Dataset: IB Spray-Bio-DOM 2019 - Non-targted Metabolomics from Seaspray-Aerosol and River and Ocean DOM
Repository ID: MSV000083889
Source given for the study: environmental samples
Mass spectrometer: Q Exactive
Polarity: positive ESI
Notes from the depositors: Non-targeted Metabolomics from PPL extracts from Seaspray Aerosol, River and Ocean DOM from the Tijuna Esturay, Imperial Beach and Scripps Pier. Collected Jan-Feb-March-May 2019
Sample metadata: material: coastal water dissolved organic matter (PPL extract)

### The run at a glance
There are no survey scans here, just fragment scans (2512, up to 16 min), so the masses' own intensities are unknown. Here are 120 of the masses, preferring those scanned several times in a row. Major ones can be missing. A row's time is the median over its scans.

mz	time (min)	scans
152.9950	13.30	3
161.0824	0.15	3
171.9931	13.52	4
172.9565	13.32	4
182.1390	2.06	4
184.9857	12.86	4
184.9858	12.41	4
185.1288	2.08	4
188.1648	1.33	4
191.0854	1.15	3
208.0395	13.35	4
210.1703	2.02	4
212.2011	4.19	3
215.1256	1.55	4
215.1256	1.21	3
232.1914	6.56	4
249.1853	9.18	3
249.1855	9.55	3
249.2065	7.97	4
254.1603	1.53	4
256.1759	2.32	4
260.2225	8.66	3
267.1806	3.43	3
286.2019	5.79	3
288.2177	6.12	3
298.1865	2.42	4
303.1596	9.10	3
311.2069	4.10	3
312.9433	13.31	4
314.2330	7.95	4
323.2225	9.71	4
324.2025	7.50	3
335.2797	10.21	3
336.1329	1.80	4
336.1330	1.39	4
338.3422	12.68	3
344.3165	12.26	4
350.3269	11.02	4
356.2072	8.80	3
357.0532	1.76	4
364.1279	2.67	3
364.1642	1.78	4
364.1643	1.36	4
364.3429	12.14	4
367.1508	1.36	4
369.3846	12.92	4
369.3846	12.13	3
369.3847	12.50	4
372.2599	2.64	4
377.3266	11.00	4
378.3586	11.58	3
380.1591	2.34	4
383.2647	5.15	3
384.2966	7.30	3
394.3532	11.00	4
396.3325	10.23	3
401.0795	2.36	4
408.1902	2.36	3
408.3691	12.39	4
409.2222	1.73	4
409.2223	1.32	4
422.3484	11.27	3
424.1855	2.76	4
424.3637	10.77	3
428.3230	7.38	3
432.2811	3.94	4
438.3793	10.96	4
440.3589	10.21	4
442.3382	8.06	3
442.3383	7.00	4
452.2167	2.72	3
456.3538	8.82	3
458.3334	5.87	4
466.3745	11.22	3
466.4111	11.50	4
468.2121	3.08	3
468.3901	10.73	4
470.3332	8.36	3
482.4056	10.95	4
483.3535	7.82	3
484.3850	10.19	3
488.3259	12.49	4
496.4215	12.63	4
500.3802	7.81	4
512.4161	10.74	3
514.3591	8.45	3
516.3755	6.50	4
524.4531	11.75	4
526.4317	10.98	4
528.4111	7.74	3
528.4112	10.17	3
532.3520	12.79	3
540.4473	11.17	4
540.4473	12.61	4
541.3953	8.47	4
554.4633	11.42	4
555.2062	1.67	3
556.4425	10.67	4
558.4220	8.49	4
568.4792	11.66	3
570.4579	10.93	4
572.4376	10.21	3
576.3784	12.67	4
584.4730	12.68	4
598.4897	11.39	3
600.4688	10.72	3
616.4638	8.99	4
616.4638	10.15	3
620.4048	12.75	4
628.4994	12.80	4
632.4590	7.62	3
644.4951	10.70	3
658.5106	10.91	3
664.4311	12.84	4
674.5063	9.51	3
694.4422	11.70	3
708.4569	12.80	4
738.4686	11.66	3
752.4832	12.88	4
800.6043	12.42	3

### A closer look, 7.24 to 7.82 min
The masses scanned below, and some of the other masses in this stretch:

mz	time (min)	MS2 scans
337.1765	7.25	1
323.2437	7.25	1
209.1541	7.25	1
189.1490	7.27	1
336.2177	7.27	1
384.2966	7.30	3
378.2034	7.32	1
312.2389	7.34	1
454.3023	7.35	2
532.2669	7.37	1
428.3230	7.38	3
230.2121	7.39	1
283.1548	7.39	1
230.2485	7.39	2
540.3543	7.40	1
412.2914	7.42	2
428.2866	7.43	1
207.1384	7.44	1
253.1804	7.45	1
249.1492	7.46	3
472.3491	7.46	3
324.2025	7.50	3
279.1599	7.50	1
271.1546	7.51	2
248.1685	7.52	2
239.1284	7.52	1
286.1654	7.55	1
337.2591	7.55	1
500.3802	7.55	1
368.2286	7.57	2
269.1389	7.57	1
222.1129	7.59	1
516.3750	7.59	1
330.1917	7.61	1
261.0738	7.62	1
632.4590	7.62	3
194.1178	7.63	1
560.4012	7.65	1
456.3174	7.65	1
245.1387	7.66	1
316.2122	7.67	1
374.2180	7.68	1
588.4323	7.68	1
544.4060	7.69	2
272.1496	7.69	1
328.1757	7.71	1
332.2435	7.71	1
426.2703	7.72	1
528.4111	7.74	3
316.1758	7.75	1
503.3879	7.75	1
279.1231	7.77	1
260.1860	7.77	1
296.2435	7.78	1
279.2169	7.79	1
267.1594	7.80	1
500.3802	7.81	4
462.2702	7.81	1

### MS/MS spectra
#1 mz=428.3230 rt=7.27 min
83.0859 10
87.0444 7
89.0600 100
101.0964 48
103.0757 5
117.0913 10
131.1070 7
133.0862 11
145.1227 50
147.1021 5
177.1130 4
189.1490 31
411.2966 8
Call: C20H46NO8+; most likely C20H42O8 as [M+NH4]+. No structure assigned. Likely class: Organooxygen compounds.

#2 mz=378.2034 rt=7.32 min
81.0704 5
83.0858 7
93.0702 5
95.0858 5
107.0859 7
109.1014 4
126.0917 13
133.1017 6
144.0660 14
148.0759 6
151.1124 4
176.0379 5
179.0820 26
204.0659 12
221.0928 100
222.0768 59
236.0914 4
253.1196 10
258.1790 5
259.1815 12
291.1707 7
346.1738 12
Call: Tentative composition C19H28N3O5+. This ion alone may not settle the call.

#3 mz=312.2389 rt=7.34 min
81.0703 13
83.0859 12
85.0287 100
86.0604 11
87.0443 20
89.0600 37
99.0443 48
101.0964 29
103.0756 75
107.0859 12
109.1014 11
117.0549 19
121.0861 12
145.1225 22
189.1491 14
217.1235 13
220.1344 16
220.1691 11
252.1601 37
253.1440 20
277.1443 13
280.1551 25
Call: C14H34NO6+; most likely C14H30O6 as [M+NH4]+. No structure assigned. This scan alone may not settle the call.
Possible structures for C14H30O6 [M+NH4]+ (probability): 1-[2-[2-[2-(2,2-dimethoxyethoxy)ethoxy]ethoxy]ethoxy]butane, CCCCOCCOCCOCCOCC(OC)OC, p=15%; none of these, p=85%

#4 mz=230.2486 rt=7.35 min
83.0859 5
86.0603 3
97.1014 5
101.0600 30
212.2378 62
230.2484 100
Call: C14H32NO+; most likely C14H31NO as [M+H]+. No structure assigned.

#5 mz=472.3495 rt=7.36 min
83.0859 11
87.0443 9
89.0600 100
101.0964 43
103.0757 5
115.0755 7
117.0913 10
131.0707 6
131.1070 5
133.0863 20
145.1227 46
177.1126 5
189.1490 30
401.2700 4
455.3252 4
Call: C22H50NO9+; most likely C22H46O9 as [M+NH4]+. No structure assigned. Likely class: Organooxygen compounds.

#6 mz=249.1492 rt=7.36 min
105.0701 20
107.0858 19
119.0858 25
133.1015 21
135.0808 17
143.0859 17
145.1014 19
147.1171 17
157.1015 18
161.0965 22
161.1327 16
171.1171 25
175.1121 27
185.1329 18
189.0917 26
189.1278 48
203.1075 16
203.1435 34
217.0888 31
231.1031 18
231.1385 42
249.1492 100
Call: C15H21O3+; most likely C15H20O3 as [M+H]+. No structure assigned.

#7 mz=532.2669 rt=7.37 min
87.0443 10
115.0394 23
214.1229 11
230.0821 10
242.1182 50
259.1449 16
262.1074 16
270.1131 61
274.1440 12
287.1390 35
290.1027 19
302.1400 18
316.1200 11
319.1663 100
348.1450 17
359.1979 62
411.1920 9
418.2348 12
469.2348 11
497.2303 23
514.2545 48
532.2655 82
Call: Neutral losses: H2O + NH3 to 497.2303. C27H38N3O8+; most likely C27H37N3O8 as [M+H]+. No structure assigned.

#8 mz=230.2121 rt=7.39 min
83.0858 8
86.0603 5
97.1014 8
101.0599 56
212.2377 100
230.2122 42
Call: Tentative composition C13H28NO2+.

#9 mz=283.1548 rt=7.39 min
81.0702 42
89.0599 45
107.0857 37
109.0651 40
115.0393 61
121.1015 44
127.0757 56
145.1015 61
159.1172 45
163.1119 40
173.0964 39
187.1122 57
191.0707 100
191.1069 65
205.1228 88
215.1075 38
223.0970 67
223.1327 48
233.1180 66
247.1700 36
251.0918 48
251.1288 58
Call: Neutral losses: CH4O to 251.1288, C2H4O2 to 223.1327, C6H10O5 to 121.1015. C15H23O5+; most likely C15H22O5 as [M+H]+. No structure assigned.

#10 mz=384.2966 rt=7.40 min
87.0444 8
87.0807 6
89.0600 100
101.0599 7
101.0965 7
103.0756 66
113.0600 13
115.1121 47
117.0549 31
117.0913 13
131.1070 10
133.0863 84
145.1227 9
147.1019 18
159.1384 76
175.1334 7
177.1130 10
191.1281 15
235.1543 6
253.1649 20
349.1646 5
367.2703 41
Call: C18H42NO7+; most likely C18H38O7 as [M+NH4]+. No structure assigned. Likely class: Organooxygen compounds.

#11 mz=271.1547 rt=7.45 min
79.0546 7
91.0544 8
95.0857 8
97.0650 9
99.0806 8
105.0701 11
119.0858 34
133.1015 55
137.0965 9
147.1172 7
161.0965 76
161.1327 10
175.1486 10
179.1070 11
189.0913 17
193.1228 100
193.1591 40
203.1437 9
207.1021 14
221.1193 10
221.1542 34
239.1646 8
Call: C14H23O5+; most likely C14H22O5 as [M+H]+. No structure assigned.

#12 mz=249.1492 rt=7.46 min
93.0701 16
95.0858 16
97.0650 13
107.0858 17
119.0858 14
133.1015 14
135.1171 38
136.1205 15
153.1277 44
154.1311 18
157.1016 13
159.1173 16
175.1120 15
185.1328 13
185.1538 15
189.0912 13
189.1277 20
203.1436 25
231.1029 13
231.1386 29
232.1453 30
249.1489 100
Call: C15H21O3+; most likely C15H20O3 as [M+H]+. No structure assigned.

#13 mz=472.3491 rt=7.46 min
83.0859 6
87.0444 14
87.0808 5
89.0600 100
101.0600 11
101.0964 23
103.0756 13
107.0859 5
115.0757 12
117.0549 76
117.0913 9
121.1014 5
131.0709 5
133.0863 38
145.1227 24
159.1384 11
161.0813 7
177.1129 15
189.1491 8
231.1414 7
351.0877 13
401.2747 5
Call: C22H50NO9+; most likely C22H46O9 as [M+NH4]+. No structure assigned. Likely class: Organooxygen compounds.

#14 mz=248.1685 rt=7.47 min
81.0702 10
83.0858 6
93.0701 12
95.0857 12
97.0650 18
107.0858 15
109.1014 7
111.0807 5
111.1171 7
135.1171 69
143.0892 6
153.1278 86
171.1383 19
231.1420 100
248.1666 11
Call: Ion formula C12H26NO2S+; adduct and structure open.

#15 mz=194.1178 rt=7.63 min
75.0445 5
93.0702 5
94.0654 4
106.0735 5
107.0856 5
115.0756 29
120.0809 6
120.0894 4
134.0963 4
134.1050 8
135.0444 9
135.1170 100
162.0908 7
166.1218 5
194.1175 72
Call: Tentative composition C11H16NO2+.

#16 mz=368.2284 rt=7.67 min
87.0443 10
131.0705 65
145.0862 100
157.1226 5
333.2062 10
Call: Tentative composition C16H34NO8+.

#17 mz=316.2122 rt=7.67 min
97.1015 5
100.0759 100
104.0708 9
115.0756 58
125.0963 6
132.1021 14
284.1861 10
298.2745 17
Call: Ion formula C16H30NO5+; adduct and structure open.

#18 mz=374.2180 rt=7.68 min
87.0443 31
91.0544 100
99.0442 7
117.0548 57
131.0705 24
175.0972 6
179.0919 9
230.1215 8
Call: C18H32NO7+; most likely C18H28O7 as [M+NH4]+. No structure assigned.
Possible structures for C18H28O7 [M+NH4]+ (probability): COC(=O)COCCOCCOCCOCCOCc1ccccc1, p=16%; O=C(CCOCCOCCOCCOCCO)OCc1ccccc1, p=16%; O=C(O)CCOCCOCCOCCOCCOCc1ccccc1, p=12%; none of these, p=56%

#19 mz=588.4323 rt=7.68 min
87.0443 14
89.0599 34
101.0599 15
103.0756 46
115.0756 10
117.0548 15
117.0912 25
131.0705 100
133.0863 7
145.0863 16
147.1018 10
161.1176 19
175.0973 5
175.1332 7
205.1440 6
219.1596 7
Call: C28H62NO11+; most likely C28H58O11 as [M+NH4]+. No structure assigned. Likely class: Organooxygen compounds.

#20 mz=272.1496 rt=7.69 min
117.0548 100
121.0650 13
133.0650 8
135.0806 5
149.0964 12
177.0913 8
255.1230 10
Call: C13H22NO5+; most likely C13H18O5 as [M+NH4]+. No structure assigned.

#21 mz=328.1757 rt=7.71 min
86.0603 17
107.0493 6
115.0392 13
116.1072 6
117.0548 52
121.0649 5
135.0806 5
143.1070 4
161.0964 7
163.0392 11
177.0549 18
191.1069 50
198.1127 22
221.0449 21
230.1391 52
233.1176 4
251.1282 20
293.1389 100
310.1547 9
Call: Ion formula C16H26NO6+; adduct and structure open.

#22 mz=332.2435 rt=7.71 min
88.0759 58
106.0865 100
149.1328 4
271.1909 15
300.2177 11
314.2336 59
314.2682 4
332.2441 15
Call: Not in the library, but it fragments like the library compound (O=C(CCCCCCCCCO)N(CCO)CCO) offset by +56.0262 = +C3H4O. So [M+H]+ of C17H33NO5. The formula is firmer than the structure.

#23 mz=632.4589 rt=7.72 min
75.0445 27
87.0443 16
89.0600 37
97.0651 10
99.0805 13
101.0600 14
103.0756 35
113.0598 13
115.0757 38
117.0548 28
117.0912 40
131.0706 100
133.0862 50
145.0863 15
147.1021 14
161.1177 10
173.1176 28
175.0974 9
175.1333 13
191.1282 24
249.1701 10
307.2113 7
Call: C30H66NO12+; most likely C30H62O12 as [M+NH4]+. No structure assigned.

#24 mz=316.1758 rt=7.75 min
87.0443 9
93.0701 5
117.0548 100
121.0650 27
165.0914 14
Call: C15H26NO6+; most likely C15H22O6 as [M+NH4]+. No structure assigned.
Possible structures for C15H22O6 [M+NH4]+ (probability): methyl 2-[2-[2-(2-phenoxyethoxy)ethoxy]ethoxy]acetate, COC(=O)COCCOCCOCCOc1ccccc1, p=43%; none of these, p=57%

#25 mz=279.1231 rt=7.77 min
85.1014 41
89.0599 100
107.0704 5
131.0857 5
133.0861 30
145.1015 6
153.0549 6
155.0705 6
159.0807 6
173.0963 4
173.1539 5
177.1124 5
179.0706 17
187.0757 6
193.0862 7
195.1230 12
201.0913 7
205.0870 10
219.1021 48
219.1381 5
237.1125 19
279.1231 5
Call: C15H19O5+; most likely C15H18O5 as [M+H]+. No structure assigned.

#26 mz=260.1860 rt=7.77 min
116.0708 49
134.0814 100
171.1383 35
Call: Ion formula C13H26NO4+; adduct and structure open.

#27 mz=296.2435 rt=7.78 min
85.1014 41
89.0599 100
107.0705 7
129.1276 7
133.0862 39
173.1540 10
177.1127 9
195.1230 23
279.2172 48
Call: C14H34NO5+; most likely C14H30O5 as [M+NH4]+. No structure assigned. Likely class: Organooxygen compounds.
Possible structures for C14H30O5 [M+NH4]+ (probability): 2-[2-[2-[2-(4-methylpentoxy)ethoxy]ethoxy]ethoxy]ethanol, CC(C)CCCOCCOCCOCCOCCO, p=12%; 2-[2-[2-[2-(3-methylpentoxy)ethoxy]ethoxy]ethoxy]ethanol, CCC(C)CCOCCOCCOCCOCCO, p=5%; 2-[2-[2-(2-hexoxyethoxy)ethoxy]ethoxy]ethanol, CCCCCCOCCOCCOCCOCCO (in silico), p=4%; none of these, p=79%

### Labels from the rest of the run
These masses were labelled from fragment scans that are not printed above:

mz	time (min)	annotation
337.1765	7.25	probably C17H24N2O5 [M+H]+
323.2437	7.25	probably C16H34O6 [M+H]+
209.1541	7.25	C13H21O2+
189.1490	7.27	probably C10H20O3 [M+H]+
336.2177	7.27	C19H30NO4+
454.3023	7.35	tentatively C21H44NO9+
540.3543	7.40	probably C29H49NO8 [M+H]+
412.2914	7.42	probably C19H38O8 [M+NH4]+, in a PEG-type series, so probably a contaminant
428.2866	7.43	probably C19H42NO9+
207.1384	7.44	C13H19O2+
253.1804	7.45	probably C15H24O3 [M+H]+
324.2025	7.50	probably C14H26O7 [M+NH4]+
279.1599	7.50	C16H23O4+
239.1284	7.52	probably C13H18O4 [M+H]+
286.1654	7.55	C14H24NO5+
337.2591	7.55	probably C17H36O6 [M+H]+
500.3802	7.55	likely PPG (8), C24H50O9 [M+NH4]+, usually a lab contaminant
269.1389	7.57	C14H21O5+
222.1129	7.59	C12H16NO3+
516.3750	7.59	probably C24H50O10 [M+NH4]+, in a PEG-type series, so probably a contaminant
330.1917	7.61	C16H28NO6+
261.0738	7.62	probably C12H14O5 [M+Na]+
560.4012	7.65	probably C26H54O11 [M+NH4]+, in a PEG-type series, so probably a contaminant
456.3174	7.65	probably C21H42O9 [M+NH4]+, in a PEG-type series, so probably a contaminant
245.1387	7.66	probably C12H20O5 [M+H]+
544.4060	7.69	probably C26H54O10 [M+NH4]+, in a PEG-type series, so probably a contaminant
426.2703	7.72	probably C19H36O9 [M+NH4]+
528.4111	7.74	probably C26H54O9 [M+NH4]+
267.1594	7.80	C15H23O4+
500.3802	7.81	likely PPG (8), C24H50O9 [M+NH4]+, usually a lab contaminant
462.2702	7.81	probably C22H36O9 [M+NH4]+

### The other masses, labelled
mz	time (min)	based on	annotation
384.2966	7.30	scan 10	probably C18H38O7 [M+NH4]+, in a PEG-type series, so probably a contaminant
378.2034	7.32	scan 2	tentatively C19H28N3O5+
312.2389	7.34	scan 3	probably C14H30O6 [M+NH4]+
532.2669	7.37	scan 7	probably C27H37N3O8 [M+H]+
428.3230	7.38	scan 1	probably C20H42O8 [M+NH4]+, in a PEG-type series, so probably a contaminant
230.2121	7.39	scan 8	tentatively C13H28NO2+
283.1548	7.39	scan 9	probably C15H22O5 [M+H]+
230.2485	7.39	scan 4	probably C14H31NO [M+H]+
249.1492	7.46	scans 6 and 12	probably C15H20O3 [M+H]+
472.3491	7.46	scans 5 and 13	probably C22H46O9 [M+NH4]+, in a PEG-type series, so probably a contaminant
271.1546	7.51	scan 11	probably C14H22O5 [M+H]+
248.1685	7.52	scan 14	C12H26NO2S+
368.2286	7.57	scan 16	tentatively C16H34NO8+
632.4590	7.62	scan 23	probably C30H62O12 [M+NH4]+, in a PEG-type series, so probably a contaminant
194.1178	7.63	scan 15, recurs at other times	tentatively C11H16NO2+ (perhaps background, or a peak's tail)
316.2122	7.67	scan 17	C16H30NO5+
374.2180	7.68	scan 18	probably C18H28O7 [M+NH4]+
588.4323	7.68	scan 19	probably C28H58O11 [M+NH4]+, in a PEG-type series, so probably a contaminant
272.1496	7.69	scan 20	probably C13H18O5 [M+NH4]+, in a PEG-type series, so probably a contaminant
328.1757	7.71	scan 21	C16H26NO6+
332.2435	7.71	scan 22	probably C17H33NO5 [M+H]+
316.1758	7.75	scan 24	probably C15H22O6 [M+NH4]+, in a PEG-type series, so probably a contaminant
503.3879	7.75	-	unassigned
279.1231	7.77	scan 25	probably C15H18O5 [M+H]+
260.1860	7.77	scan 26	C13H26NO4+
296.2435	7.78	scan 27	probably C14H30O5 [M+NH4]+, in a PEG-type series, so probably a contaminant
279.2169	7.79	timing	probably [M+H]+ of the molecule that gives 296.2435 (C14H30O5), in a PEG-type series, so probably a contaminant

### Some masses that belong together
- At 7.78 min, 2 masses probably come from one molecule, C14H30O5, in a PEG-type series, so probably a contaminant: 296.2435 [M+NH4]+ and 279.2169 [M+H]+.